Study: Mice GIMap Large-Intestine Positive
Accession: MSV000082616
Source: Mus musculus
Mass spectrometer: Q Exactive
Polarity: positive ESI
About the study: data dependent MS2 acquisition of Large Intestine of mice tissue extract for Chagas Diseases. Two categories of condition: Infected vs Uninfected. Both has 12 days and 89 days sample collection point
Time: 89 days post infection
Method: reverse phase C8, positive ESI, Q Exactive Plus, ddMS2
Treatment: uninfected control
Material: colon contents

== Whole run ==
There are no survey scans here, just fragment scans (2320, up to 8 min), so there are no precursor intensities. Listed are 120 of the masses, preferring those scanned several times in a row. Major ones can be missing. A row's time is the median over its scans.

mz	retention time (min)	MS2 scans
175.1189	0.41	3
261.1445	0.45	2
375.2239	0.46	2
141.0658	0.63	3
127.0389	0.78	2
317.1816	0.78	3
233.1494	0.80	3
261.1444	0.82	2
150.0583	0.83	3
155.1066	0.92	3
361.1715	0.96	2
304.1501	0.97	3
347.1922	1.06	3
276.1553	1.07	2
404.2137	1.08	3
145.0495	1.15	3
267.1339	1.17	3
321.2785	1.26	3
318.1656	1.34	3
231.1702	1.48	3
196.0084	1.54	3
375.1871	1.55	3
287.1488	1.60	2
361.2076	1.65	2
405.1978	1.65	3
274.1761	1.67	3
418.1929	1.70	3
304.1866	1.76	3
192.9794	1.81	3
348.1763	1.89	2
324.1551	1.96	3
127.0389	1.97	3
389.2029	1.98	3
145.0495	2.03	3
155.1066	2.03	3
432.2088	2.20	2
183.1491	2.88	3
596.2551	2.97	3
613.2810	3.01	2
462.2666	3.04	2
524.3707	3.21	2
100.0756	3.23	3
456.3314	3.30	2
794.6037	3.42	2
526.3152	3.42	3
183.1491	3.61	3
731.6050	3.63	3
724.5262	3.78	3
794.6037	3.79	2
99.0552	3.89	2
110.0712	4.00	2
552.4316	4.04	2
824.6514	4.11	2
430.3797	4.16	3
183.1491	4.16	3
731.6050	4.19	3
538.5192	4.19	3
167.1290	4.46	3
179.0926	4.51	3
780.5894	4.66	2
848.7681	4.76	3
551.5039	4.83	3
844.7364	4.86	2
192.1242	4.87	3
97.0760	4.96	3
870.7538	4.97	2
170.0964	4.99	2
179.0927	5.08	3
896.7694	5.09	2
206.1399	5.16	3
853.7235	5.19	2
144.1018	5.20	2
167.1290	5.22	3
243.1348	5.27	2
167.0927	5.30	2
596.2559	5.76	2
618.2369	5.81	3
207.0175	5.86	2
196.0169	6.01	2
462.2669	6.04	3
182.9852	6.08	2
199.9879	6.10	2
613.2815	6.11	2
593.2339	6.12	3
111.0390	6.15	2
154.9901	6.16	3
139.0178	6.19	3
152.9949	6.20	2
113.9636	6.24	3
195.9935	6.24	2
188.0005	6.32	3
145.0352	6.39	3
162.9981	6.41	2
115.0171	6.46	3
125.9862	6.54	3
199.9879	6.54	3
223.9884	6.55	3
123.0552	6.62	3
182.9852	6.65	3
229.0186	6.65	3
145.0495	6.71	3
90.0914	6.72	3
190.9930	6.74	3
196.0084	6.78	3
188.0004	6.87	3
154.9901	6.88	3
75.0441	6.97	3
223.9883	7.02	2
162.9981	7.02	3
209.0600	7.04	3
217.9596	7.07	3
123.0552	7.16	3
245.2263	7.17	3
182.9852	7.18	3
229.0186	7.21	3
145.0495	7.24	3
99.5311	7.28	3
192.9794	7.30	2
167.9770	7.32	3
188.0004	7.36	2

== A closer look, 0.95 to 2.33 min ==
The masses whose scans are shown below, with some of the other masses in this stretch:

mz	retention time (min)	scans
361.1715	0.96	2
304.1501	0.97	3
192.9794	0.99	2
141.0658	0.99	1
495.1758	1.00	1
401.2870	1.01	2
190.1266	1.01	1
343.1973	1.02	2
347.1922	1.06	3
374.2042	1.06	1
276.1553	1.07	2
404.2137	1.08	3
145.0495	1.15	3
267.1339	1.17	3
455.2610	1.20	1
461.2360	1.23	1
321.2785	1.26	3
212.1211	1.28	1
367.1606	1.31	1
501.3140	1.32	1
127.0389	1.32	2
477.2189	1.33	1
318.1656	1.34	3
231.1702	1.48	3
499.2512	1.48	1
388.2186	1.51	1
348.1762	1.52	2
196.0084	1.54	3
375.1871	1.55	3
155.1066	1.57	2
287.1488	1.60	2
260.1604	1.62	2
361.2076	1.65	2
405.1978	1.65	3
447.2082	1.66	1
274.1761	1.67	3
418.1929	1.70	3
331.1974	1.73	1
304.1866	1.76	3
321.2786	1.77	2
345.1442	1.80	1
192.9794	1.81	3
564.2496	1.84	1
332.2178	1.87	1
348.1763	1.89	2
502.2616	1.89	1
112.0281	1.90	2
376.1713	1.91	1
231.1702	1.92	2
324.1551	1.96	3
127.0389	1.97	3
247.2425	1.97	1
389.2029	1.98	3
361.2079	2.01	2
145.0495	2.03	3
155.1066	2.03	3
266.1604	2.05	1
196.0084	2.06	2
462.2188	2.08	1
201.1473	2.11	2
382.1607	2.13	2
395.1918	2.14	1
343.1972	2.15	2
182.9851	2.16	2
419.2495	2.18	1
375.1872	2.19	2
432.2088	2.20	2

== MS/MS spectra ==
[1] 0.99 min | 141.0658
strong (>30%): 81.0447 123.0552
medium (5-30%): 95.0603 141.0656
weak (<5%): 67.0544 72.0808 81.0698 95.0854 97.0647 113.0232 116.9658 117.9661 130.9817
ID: Composition C6H9N2O2+; not identified further. Estimated probability 1.00. Class: Azoles.
Assigned peaks: 81.0447 C4H5N2+; 95.0603 C5H7N2+; 123.0552 C6H7N2O+; 141.0656 C6H9N2O2+ precursor

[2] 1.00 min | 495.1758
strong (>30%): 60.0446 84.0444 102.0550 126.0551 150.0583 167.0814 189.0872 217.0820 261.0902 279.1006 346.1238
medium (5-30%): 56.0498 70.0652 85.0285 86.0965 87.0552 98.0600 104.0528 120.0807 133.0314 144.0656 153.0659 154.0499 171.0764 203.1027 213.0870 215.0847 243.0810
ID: Ion formula probably C18H31N4O10S+. Estimated probability 0.56.
Assigned peaks: 56.0498 C3H6N+; 60.0446 C2H6NO+; 70.0652 C4H8N+; 84.0444 C4H6NO+; 85.0285 C4H5O2+; 86.0965 C5H12N+; 87.0552 C3H7N2O+; 98.0600 C5H8NO+; 102.0550 C4H8NO2+; 104.0528 C4H10NS+; 120.0807 C8H10N+; 126.0551 C6H8NO2+; 133.0314 C5H9O2S+; 144.0656 C6H10NO3+; 150.0583 C5H12NO2S+; 153.0659 C7H9N2O2+; 154.0499 C7H8NO3+; 167.0814 C8H11N2O2+; 171.0764 C7H11N2O3+; 189.0872 C7H13N2O4+; 203.1027 C8H15N2O4+; 213.0870 C9H13N2O4+; 217.0820 C8H13N2O5+; 279.1006 C10H19N2O5S+; 346.1238 C13H20N3O8+

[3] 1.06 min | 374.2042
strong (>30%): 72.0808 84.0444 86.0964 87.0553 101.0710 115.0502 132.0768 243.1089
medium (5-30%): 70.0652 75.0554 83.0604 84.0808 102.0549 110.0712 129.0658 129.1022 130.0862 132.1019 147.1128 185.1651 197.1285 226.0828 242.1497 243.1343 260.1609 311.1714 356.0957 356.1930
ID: Likely formula C15H27N5O6 ([M+H]+, ion C15H28N5O6+). Estimated probability 0.98.
Assigned peaks: 70.0652 C4H8N+; 72.0808 C4H10N+; 75.0554 C2H7N2O+; 83.0604 C4H7N2+; 84.0444 C4H6NO+; 84.0808 C5H10N+; 86.0964 C5H12N+; 87.0553 C3H7N2O+; 101.0710 C4H9N2O+; 102.0549 C4H8NO2+; 110.0712 C5H8N3+; 115.0502 C4H7N2O2+; 129.0658 C5H9N2O2+; 129.1022 C6H13N2O+; 130.0862 C6H12NO2+; 132.0768 C4H10N3O2+; 132.1019 C6H14NO2+; 147.1128 C6H15N2O2+; 185.1651 C10H21N2O+; 197.1285 C10H17N2O2+; 226.0828 C9H12N3O4+; 242.1497 C11H20N3O3+; 243.1089 C9H15N4O4+; 243.1343 C11H19N2O4+; 260.1609 C11H22N3O4+; 311.1714 C14H23N4O4+; 356.1930 C15H26N5O5+

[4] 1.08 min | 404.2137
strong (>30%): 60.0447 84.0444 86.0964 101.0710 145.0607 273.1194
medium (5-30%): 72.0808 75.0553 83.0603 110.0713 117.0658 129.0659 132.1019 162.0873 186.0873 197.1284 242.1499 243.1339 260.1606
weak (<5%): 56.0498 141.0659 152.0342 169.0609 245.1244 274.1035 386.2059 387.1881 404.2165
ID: Likely formula C16H29N5O7 ([M+H]+, ion C16H30N5O7+). Estimated probability 1.00.
Assigned peaks: 56.0498 C3H6N+; 60.0447 C2H6NO+; 72.0808 C4H10N+; 75.0553 C2H7N2O+; 83.0603 C4H7N2+; 84.0444 C4H6NO+; 86.0964 C5H12N+; 101.0710 C4H9N2O+; 110.0713 C5H8N3+; 117.0658 C4H9N2O2+; 129.0659 C5H9N2O2+; 132.1019 C6H14NO2+; 141.0659 C6H9N2O2+; 145.0607 C5H9N2O3+; 162.0873 C5H12N3O3+; 169.0609 C7H9N2O3+; 186.0873 C7H12N3O3+; 197.1284 C10H17N2O2+; 242.1499 C11H20N3O3+; 243.1339 C11H19N2O4+; 245.1244 C9H17N4O4+; 260.1606 C11H22N3O4+; 273.1194 C10H17N4O5+; 274.1035 C10H16N3O6+; 404.2165 C16H30N5O7+ precursor
Ranked candidates for C16H29N5O7 [M+H]+: CC(C)CC(NC(=O)C(CCC(N)=O)NC(=O)CNC(=O)C(N)CO)C(=O)O (in silico), p=15%; something else, p=85%

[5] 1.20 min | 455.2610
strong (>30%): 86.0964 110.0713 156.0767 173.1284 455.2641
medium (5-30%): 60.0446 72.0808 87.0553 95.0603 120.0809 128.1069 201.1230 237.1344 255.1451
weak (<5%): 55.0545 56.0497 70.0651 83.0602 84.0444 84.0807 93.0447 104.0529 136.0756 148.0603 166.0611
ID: Likely formula C20H34N6O6 ([M+H]+, ion C20H35N6O6+). Estimated probability 0.97.
Assigned peaks: 60.0446 C2H6NO+; 72.0808 C4H10N+; 86.0964 C5H12N+; 87.0553 C3H7N2O+; 95.0603 C5H7N2+; 110.0713 C5H8N3+; 120.0809 C8H10N+; 128.1069 C7H14NO+; 156.0767 C6H10N3O2+; 173.1284 C8H17N2O2+; 201.1230 C9H17N2O3+; 237.1344 C11H17N4O2+; 255.1451 C11H19N4O3+; 455.2641 C20H35N6O6+ precursor
Ranked candidates for C20H34N6O6 [M+H]+: CC(C)CC(NC(=O)C(N)CO)C(=O)NC(C(=O)NC(Cc1cnc[nH]1)C(=O)O)C(C)C (in silico), p=8%; CCC(C)C(NC(=O)C(N)CO)C(=O)NC(C(=O)NC(Cc1cnc[nH]1)C(=O)O)C(C)C (in silico), p=5%; something else, p=87%

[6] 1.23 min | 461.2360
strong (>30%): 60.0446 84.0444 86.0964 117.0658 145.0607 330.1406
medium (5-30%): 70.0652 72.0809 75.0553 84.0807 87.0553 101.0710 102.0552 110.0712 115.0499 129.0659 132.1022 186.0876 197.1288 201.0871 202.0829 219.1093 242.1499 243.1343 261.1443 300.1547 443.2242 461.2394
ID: Likely formula C18H32N6O8 ([M+H]+, ion C18H33N6O8+). Estimated probability 0.96.
Assigned peaks: 60.0446 C2H6NO+; 70.0652 C4H8N+; 72.0809 C4H10N+; 75.0553 C2H7N2O+; 84.0444 C4H6NO+; 84.0807 C5H10N+; 86.0964 C5H12N+; 87.0553 C3H7N2O+; 101.0710 C4H9N2O+; 102.0552 C4H8NO2+; 110.0712 C5H8N3+; 115.0499 C4H7N2O2+; 117.0658 C4H9N2O2+; 129.0659 C5H9N2O2+; 132.1022 C6H14NO2+; 145.0607 C5H9N2O3+; 186.0876 C7H12N3O3+; 197.1288 C10H17N2O2+; 201.0871 C8H13N2O4+; 202.0829 C7H12N3O4+; 219.1093 C7H15N4O4+; 242.1499 C11H20N3O3+; 261.1443 C11H21N2O5+; 300.1547 C13H22N3O5+; 330.1406 C12H20N5O6+; 443.2242 C18H31N6O7+; 461.2394 C18H33N6O8+ precursor
Ranked candidates for C18H32N6O8 [M+H]+: CC(C)CC(NC(=O)C(CCC(N)=O)NC(=O)CNC(=O)CNC(=O)C(N)CO)C(=O)O (in silico), p=13%; something else, p=87%

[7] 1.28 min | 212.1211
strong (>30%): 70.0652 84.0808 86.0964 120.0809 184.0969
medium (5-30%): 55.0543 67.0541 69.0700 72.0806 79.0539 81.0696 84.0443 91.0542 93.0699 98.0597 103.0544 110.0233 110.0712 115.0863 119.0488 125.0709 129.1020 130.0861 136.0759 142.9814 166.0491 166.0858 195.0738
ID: By mass alone: 120.0809 C8H10N+, 110.0712 C5H8N3+, 93.0699 C7H9+, 91.0542 C7H7+, 86.0964 C5H12N+, 84.0808 C5H10N+, 81.0696 C6H9+, 79.0539 C6H7+, 72.0806 C4H10N+, 70.0652 C4H8N+, 69.0700 C5H9+, 67.0541 C5H7+, 55.0543 C4H7+. Often a marker: 120.0809 (phenylalanine immonium), 110.0712 (histidine immonium), 91.0542 (benzyl or tropylium); isomers are possible. No formula scored well. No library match.

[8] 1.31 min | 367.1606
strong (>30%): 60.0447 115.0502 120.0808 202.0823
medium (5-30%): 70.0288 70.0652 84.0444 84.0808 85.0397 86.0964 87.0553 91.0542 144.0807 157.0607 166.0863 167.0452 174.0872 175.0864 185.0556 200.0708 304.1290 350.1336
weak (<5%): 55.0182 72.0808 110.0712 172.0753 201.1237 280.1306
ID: Tentatively Ser-Asn-Phe, NC(=O)CC(NC(=O)C(N)CO)C(=O)NC(Cc1ccccc1)C(=O)O or a related isomer (C16H22N4O6, [M+H]+). Estimated probability 0.54.
Assigned peaks: 60.0447 C2H6NO+; 70.0288 C3H4NO+; 70.0652 C4H8N+; 84.0444 C4H6NO+; 84.0808 C5H10N+; 85.0397 C3H5N2O+; 86.0964 C5H12N+; 87.0553 C3H7N2O+; 91.0542 C7H7+; 110.0712 C5H8N3+; 115.0502 C4H7N2O2+; 120.0808 C8H10N+; 144.0807 C10H10N+; 157.0607 C6H9N2O3+; 166.0863 C9H12NO2+; 167.0452 C7H7N2O3+; 172.0753 C11H10NO+; 174.0872 C6H12N3O3+; 175.0864 C10H11N2O+; 185.0556 C7H9N2O4+; 200.0708 C12H10NO2+; 202.0823 C7H12N3O4+; 304.1290 C15H18N3O4+; 350.1336 C16H20N3O6+

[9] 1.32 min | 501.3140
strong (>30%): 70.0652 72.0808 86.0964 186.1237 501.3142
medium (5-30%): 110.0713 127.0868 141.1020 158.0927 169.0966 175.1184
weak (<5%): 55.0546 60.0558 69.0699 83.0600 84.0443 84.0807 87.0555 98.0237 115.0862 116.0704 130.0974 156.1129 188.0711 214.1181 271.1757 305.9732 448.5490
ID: Likely formula C21H40N8O6 ([M+H]+, ion C21H41N8O6+). Estimated probability 0.98.
Assigned peaks: 55.0546 C4H7+; 69.0699 C5H9+; 70.0652 C4H8N+; 72.0808 C4H10N+; 83.0600 C4H7N2+; 84.0443 C4H6NO+; 84.0807 C5H10N+; 86.0964 C5H12N+; 87.0555 C3H7N2O+; 98.0237 C4H4NO2+; 110.0713 C5H8N3+; 115.0862 C5H11N2O+; 116.0704 C5H10NO2+; 127.0868 C6H11N2O+; 130.0974 C5H12N3O+; 141.1020 C7H13N2O+; 156.1129 C7H14N3O+; 158.0927 C6H12N3O2+; 169.0966 C8H13N2O2+; 175.1184 C6H15N4O2+; 186.1237 C8H16N3O2+; 188.0711 C11H10NO2+; 214.1181 C9H16N3O3+; 271.1757 C12H23N4O3+; 501.3142 C21H41N8O6+ precursor
Ranked candidates for C21H40N8O6 [M+H]+: CCC(C)C(NC(=O)C(NC(=O)C(N)CC(N)=O)C(C)C)C(=O)NC(CCCNC(=N)N)C(=O)O (in silico), p=10%; CC(C)CC(NC(=O)C(NC(=O)C(N)CC(N)=O)C(C)C)C(=O)NC(CCCNC(=N)N)C(=O)O (in silico), p=6%; something else, p=84%

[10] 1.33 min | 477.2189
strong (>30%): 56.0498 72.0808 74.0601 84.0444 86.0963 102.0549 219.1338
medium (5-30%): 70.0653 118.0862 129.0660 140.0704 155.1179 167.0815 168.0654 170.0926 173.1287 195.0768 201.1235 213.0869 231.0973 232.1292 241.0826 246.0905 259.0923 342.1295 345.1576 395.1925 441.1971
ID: Ion formula probably C19H33N4O10+. Estimated probability 0.81.
Assigned peaks: 56.0498 C3H6N+; 70.0653 C4H8N+; 72.0808 C4H10N+; 74.0601 C3H8NO+; 84.0444 C4H6NO+; 86.0963 C5H12N+; 102.0549 C4H8NO2+; 118.0862 C5H12NO2+; 129.0660 C5H9N2O2+; 140.0704 C7H10NO2+; 155.1179 C8H15N2O+; 167.0815 C8H11N2O2+; 168.0654 C8H10NO3+; 170.0926 C7H12N3O2+; 173.1287 C8H17N2O2+; 195.0768 C9H11N2O3+; 201.1235 C9H17N2O3+; 213.0869 C9H13N2O4+; 219.1338 C9H19N2O4+; 231.0973 C9H15N2O5+; 232.1292 C9H18N3O4+; 241.0826 C10H13N2O5+; 246.0905 C17H12NO+; 259.0923 C10H15N2O6+; 342.1295 C14H20N3O7+; 441.1971 C19H29N4O8+

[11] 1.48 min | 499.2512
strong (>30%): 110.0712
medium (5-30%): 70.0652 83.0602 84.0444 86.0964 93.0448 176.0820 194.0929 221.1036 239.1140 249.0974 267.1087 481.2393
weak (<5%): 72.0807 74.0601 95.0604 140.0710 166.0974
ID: Likely formula C21H34N6O8 ([M+H]+, ion C21H35N6O8+). Estimated probability 0.99. Class: Polypeptides.
Assigned peaks: 70.0652 C4H8N+; 83.0602 C4H7N2+; 84.0444 C4H6NO+; 86.0964 C5H12N+; 93.0448 C5H5N2+; 110.0712 C5H8N3+; 176.0820 C9H10N3O+; 194.0929 C9H12N3O2+; 221.1036 C10H13N4O2+; 239.1140 C10H15N4O3+; 267.1087 C11H15N4O4+; 481.2393 C21H33N6O7+
Ranked candidates for C21H34N6O8 [M+H]+: CC(C)CC(NC(=O)C(NC(=O)C(CCC(=O)O)NC(=O)C(N)Cc1cnc[nH]1)C(C)O)C(=O)O (in silico), p=7%; CCC(C)C(NC(=O)C(NC(=O)C(CCC(=O)O)NC(=O)C(N)Cc1cnc[nH]1)C(C)O)C(=O)O (in silico), p=7%; something else, p=86%

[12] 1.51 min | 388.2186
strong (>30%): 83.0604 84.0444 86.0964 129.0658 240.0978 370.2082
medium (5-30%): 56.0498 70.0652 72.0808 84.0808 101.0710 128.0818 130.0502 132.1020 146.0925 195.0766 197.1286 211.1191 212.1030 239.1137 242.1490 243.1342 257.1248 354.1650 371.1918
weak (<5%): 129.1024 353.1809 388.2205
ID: Likely formula C16H29N5O6 ([M+H]+, ion C16H30N5O6+). Estimated probability 1.00.
Assigned peaks: 56.0498 C3H6N+; 70.0652 C4H8N+; 72.0808 C4H10N+; 83.0604 C4H7N2+; 84.0444 C4H6NO+; 84.0808 C5H10N+; 86.0964 C5H12N+; 101.0710 C4H9N2O+; 128.0818 C5H10N3O+; 129.0658 C5H9N2O2+; 130.0502 C5H8NO3+; 132.1020 C6H14NO2+; 146.0925 C5H12N3O2+; 195.0766 C9H11N2O3+; 197.1286 C10H17N2O2+; 211.1191 C9H15N4O2+; 212.1030 C9H14N3O3+; 239.1137 C10H15N4O3+; 240.0978 C10H14N3O4+; 242.1490 C11H20N3O3+; 243.1342 C11H19N2O4+; 257.1248 C10H17N4O4+; 353.1809 C16H25N4O5+; 370.2082 C16H28N5O5+; 371.1918 C16H27N4O6+; 388.2205 C16H30N5O6+ precursor
Ranked candidates for C16H29N5O6 [M+H]+: Gln-Gln-Leu, CC(C)CC(NC(=O)C(CCC(N)=O)NC(=O)C(N)CCC(N)=O)C(=O)O, p=43%; Gln-Gln-Ile, CCC(C)C(NC(=O)C(CCC(N)=O)NC(=O)C(N)CCC(N)=O)C(=O)O, p=10%; something else, p=47%

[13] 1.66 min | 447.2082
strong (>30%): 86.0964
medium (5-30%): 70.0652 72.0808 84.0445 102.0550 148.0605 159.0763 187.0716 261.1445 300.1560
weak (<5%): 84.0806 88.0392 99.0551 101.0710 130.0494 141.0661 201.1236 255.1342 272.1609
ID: Likely formula C18H30N4O9 ([M+H]+, ion C18H31N4O9+). Estimated probability 0.88. Class: Polypeptides.
Assigned peaks: 70.0652 C4H8N+; 72.0808 C4H10N+; 84.0445 C4H6NO+; 86.0964 C5H12N+; 88.0392 C3H6NO2+; 102.0550 C4H8NO2+; 141.0661 C6H9N2O2+; 148.0605 C5H10NO4+; 159.0763 C6H11N2O3+; 187.0716 C7H11N2O4+; 261.1445 C11H21N2O5+; 300.1560 C13H22N3O5+

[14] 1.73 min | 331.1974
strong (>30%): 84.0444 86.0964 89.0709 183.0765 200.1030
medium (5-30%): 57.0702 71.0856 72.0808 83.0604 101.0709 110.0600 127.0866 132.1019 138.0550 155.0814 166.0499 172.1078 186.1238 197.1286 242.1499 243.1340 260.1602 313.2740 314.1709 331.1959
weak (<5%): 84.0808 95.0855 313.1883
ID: Likely formula C14H26N4O5 ([M+H]+, ion C14H27N4O5+). Estimated probability 0.98. Class: Polypeptides.
Assigned peaks: 57.0702 C4H9+; 71.0856 C5H11+; 72.0808 C4H10N+; 83.0604 C4H7N2+; 84.0444 C4H6NO+; 84.0808 C5H10N+; 86.0964 C5H12N+; 89.0709 C3H9N2O+; 95.0855 C7H11+; 101.0709 C4H9N2O+; 110.0600 C6H8NO+; 127.0866 C6H11N2O+; 132.1019 C6H14NO2+; 138.0550 C7H8NO2+; 155.0814 C7H11N2O2+; 166.0499 C8H8NO3+; 172.1078 C7H14N3O2+; 183.0765 C8H11N2O3+; 186.1238 C8H16N3O2+; 197.1286 C10H17N2O2+; 200.1030 C8H14N3O3+; 242.1499 C11H20N3O3+; 243.1340 C11H19N2O4+; 260.1602 C11H22N3O4+; 314.1709 C14H24N3O5+; 331.1959 C14H27N4O5+ precursor

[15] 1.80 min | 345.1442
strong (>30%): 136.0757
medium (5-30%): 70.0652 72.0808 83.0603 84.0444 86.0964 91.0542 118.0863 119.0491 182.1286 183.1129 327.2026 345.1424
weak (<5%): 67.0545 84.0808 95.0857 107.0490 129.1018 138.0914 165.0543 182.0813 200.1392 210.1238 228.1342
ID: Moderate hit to Tyr-Tyr, NC(Cc1ccc(O)cc1)C(O)=NC(Cc1ccc(O)cc1)C(=O)O; C18H20N2O5 as [M+H]+. The formula is firmer than the structure.
Assigned peaks: 91.0542 C7H7+; 107.0490 C7H7O+; 119.0491 C8H7O+; 136.0757 C8H10NO+; 165.0543 C9H9O3+; 182.0813 C9H12NO3+; 345.1424 C18H21N2O5+ precursor

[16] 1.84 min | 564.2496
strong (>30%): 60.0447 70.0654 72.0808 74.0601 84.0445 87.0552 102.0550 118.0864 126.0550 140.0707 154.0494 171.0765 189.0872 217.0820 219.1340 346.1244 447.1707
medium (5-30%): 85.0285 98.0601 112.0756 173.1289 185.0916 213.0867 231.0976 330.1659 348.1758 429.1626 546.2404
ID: Precursor loses H2O to 546.2404. By mass alone: 173.1289 C8H17N2O2+, 171.0765 C7H11N2O3+, 154.0494 C7H8NO3+, 140.0707 C7H10NO2+, 126.0550 C6H8NO2+, 118.0864 C5H12NO2+, 112.0756 C6H10NO+, 102.0550 C4H8NO2+, 98.0601 C5H8NO+, 87.0552 C3H7N2O+, 85.0285 C4H5O2+, 84.0445 C4H6NO+, 74.0601 C3H8NO+, 72.0808 C4H10N+, 70.0654 C4H8N+, 60.0447 C2H6NO+. Often a marker: 84.0445 (glutamate or glutamine fragment), 70.0654 (proline immonium); isomers are possible. No formula scored well. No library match.

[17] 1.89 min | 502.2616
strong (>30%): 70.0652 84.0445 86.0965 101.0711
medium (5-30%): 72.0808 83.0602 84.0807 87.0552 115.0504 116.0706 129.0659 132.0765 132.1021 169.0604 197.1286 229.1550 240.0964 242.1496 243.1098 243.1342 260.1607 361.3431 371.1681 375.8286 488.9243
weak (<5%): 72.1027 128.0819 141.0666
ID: Ion formula probably C20H36N7O8+. Estimated probability 0.52. Class: Polypeptides.
Assigned peaks: 70.0652 C4H8N+; 72.0808 C4H10N+; 83.0602 C4H7N2+; 84.0445 C4H6NO+; 84.0807 C5H10N+; 86.0965 C5H12N+; 87.0552 C3H7N2O+; 101.0711 C4H9N2O+; 115.0504 C4H7N2O2+; 116.0706 C5H10NO2+; 128.0819 C5H10N3O+; 129.0659 C5H9N2O2+; 132.0765 C4H10N3O2+; 132.1021 C6H14NO2+; 141.0666 C6H9N2O2+; 169.0604 C7H9N2O3+; 197.1286 C10H17N2O2+; 229.1550 C11H21N2O3+; 242.1496 C11H20N3O3+; 243.1098 C11H17NO5+•; 243.1342 C11H19N2O4+; 260.1607 C11H22N3O4+; 371.1681 C14H23N6O6+

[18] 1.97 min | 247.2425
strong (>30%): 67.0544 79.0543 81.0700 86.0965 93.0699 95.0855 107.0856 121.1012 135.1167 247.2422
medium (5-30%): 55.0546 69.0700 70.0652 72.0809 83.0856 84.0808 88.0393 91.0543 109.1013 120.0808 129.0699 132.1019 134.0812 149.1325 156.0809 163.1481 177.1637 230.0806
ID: By mass alone: 163.1481 C12H19+, 149.1325 C11H17+, 135.1167 C10H15+, 121.1012 C9H13+, 109.1013 C8H13+, 107.0856 C8H11+, 95.0855 C7H11+, 93.0699 C7H9+, 91.0543 C7H7+, 83.0856 C6H11+, 81.0700 C6H9+, 79.0543 C6H7+, 69.0700 C5H9+, 67.0544 C5H7+, 55.0546 C4H7+. Often a marker: 91.0543 (benzyl or tropylium); isomers are possible. No formula scored well. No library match.

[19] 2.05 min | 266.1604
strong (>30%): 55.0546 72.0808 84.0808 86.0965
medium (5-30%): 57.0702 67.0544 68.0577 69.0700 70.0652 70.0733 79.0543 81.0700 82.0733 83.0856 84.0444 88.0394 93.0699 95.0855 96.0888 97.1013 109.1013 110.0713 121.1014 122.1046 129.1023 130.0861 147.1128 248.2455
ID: Precursor loses C6H12O6 to 86.0965. By mass alone: 147.1128 C6H15N2O2+, 130.0861 C6H12NO2+, 129.1023 C6H13N2O+, 110.0713 C5H8N3+, 97.1013 C7H13+, 88.0394 C3H6NO2+, 86.0965 C5H12N+, 84.0808 C5H10N+, 83.0856 C6H11+, 72.0808 C4H10N+, 70.0652 C4H8N+, 69.0700 C5H9+, 57.0702 C4H9+, 55.0546 C4H7+. Often a marker: 110.0713 (histidine immonium), 86.0965 (leucine or isoleucine immonium), 84.0808 (lysine or pipecolate immonium); isomers are possible. Candidate ion formulas, none certain: C12H20N5O2+, score 0.17. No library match.

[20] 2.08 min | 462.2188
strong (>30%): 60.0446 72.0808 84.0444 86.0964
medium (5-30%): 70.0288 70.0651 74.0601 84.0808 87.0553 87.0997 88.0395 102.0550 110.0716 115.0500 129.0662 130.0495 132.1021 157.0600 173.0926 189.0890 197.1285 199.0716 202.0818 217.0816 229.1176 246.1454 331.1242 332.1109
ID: Likely formula C18H31N5O9 ([M+H]+, ion C18H32N5O9+). Estimated probability 0.95.
Assigned peaks: 60.0446 C2H6NO+; 70.0288 C3H4NO+; 70.0651 C4H8N+; 72.0808 C4H10N+; 74.0601 C3H8NO+; 84.0444 C4H6NO+; 84.0808 C5H10N+; 86.0964 C5H12N+; 87.0553 C3H7N2O+; 88.0395 C3H6NO2+; 102.0550 C4H8NO2+; 110.0716 C5H8N3+; 115.0500 C4H7N2O2+; 129.0662 C5H9N2O2+; 130.0495 C5H8NO3+; 132.1021 C6H14NO2+; 157.0600 C6H9N2O3+; 173.0926 C7H13N2O3+; 197.1285 C10H17N2O2+; 199.0716 C8H11N2O4+; 202.0818 C7H12N3O4+; 217.0816 C8H13N2O5+; 229.1176 C10H17N2O4+; 246.1454 C10H20N3O4+; 331.1242 C12H19N4O7+

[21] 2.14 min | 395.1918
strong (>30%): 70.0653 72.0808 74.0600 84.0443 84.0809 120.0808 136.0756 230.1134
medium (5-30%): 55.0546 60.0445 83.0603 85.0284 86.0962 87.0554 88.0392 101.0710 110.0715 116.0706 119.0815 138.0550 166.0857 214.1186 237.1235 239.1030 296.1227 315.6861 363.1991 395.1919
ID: Likely formula C18H26N4O6 ([M+H]+, ion C18H27N4O6+). Estimated probability 0.93.
Assigned peaks: 55.0546 C4H7+; 60.0445 C2H6NO+; 70.0653 C4H8N+; 72.0808 C4H10N+; 74.0600 C3H8NO+; 83.0603 C4H7N2+; 84.0443 C4H6NO+; 84.0809 C5H10N+; 85.0284 C4H5O2+; 86.0962 C5H12N+; 87.0554 C3H7N2O+; 88.0392 C3H6NO2+; 101.0710 C4H9N2O+; 110.0715 C5H8N3+; 116.0706 C5H10NO2+; 119.0815 C4H11N2O2+; 120.0808 C8H10N+; 136.0756 C8H10NO+; 138.0550 C7H8NO2+; 166.0857 C9H12NO2+; 214.1186 C9H16N3O3+; 230.1134 C9H16N3O4+; 237.1235 C12H17N2O3+; 239.1030 C11H15N2O4+; 395.1919 C18H27N4O6+ precursor

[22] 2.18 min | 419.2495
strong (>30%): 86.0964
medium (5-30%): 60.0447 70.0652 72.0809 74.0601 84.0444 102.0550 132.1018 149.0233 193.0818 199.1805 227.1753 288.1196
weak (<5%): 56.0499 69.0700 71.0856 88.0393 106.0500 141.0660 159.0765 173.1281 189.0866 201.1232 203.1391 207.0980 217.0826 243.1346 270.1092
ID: Likely formula C18H34N4O7 ([M+H]+, ion C18H35N4O7+). A better scan would help confirm this. Estimated probability 0.72.
Assigned peaks: 60.0447 C2H6NO+; 69.0700 C5H9+; 70.0652 C4H8N+; 72.0809 C4H10N+; 74.0601 C3H8NO+; 84.0444 C4H6NO+; 86.0964 C5H12N+; 102.0550 C4H8NO2+; 132.1018 C6H14NO2+; 149.0233 C8H5O3+; 189.0866 C7H13N2O4+; 193.0818 C6H13N2O5+; 199.1805 C11H23N2O+; 201.1232 C9H17N2O3+; 207.0980 C7H15N2O5+; 217.0826 C8H13N2O5+; 227.1753 C12H23N2O2+; 243.1346 C11H19N2O4+; 288.1196 C11H18N3O6+
Ranked candidates for C18H34N4O7 [M+H]+: CC(C)CC(NC(=O)C(NC(=O)C(NC(=O)C(N)CO)C(C)O)C(C)C)C(=O)O, p=16%; something else, p=84%

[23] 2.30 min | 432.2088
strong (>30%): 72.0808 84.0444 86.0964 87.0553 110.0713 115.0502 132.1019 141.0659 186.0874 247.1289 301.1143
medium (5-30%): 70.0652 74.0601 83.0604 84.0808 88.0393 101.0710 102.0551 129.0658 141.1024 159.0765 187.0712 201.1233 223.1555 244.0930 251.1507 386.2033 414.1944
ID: Likely formula C17H29N5O8 ([M+H]+, ion C17H30N5O8+). Estimated probability 0.96. Class: Polypeptides.
Assigned peaks: 70.0652 C4H8N+; 72.0808 C4H10N+; 74.0601 C3H8NO+; 83.0604 C4H7N2+; 84.0444 C4H6NO+; 84.0808 C5H10N+; 86.0964 C5H12N+; 87.0553 C3H7N2O+; 88.0393 C3H6NO2+; 101.0710 C4H9N2O+; 102.0551 C4H8NO2+; 110.0713 C5H8N3+; 115.0502 C4H7N2O2+; 129.0658 C5H9N2O2+; 132.1019 C6H14NO2+; 141.0659 C6H9N2O2+; 141.1024 C7H13N2O+; 159.0765 C6H11N2O3+; 186.0874 C7H12N3O3+; 187.0712 C7H11N2O4+; 201.1233 C9H17N2O3+; 223.1555 C11H19N4O+; 244.0930 C9H14N3O5+; 247.1289 C10H19N2O5+; 251.1507 C12H19N4O2+; 301.1143 C11H17N4O6+; 386.2033 C16H28N5O6+

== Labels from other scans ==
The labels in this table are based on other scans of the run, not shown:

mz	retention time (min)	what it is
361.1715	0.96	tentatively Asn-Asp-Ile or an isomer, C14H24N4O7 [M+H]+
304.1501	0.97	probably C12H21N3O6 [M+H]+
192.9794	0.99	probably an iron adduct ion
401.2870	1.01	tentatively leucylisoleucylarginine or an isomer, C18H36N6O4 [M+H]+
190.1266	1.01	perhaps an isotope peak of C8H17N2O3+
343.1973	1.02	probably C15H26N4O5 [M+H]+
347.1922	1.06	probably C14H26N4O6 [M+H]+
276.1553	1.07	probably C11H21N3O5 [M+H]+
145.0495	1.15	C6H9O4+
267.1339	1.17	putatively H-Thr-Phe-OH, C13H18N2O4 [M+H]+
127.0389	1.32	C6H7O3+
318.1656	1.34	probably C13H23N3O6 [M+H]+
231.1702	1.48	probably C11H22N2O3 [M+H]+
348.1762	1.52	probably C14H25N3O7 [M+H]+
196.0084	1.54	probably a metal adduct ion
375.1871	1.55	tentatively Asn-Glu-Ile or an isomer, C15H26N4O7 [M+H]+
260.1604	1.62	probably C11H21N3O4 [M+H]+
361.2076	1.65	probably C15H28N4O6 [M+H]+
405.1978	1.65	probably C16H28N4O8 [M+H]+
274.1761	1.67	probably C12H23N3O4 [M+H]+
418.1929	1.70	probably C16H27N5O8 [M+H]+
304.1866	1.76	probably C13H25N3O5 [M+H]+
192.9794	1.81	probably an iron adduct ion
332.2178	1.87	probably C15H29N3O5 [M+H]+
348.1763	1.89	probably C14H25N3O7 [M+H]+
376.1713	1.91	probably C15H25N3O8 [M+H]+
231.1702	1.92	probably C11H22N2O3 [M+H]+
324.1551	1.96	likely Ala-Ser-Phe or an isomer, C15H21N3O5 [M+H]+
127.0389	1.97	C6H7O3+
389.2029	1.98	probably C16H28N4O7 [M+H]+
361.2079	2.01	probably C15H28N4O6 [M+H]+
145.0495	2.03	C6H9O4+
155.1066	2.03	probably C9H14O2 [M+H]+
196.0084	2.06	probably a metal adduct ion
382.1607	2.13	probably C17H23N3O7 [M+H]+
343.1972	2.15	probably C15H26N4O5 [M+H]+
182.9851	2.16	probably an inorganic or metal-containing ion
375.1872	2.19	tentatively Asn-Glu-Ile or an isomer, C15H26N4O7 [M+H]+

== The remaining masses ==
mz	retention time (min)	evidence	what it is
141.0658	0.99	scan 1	C6H9N2O2+
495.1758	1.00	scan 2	tentatively C18H31N4O10S+
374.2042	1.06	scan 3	probably C15H27N5O6 [M+H]+
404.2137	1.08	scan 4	probably C16H29N5O7 [M+H]+
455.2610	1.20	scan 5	probably C20H34N6O6 [M+H]+
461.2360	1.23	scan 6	probably C18H32N6O8 [M+H]+
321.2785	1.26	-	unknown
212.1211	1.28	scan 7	unknown
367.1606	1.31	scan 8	tentatively Ser-Asn-Phe or an isomer, C16H22N4O6 [M+H]+
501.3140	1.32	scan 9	probably C21H40N8O6 [M+H]+
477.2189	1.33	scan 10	tentatively C19H33N4O10+
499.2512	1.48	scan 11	probably C21H34N6O8 [M+H]+
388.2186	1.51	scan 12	probably C16H29N5O6 [M+H]+
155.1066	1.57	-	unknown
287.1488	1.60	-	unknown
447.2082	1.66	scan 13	probably C18H30N4O9 [M+H]+
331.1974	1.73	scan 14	probably C14H26N4O5 [M+H]+
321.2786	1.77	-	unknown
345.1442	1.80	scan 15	tentatively Tyr-Tyr or an isomer, C18H20N2O5 [M+H]+
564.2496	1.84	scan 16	unknown
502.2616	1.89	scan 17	tentatively C20H36N7O8+
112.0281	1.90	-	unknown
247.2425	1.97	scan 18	unknown
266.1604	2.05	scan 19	unknown
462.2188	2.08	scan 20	probably C18H31N5O9 [M+H]+
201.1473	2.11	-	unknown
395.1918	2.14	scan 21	probably C18H26N4O6 [M+H]+
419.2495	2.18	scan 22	probably C18H34N4O7 [M+H]+
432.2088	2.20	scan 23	probably C17H29N5O8 [M+H]+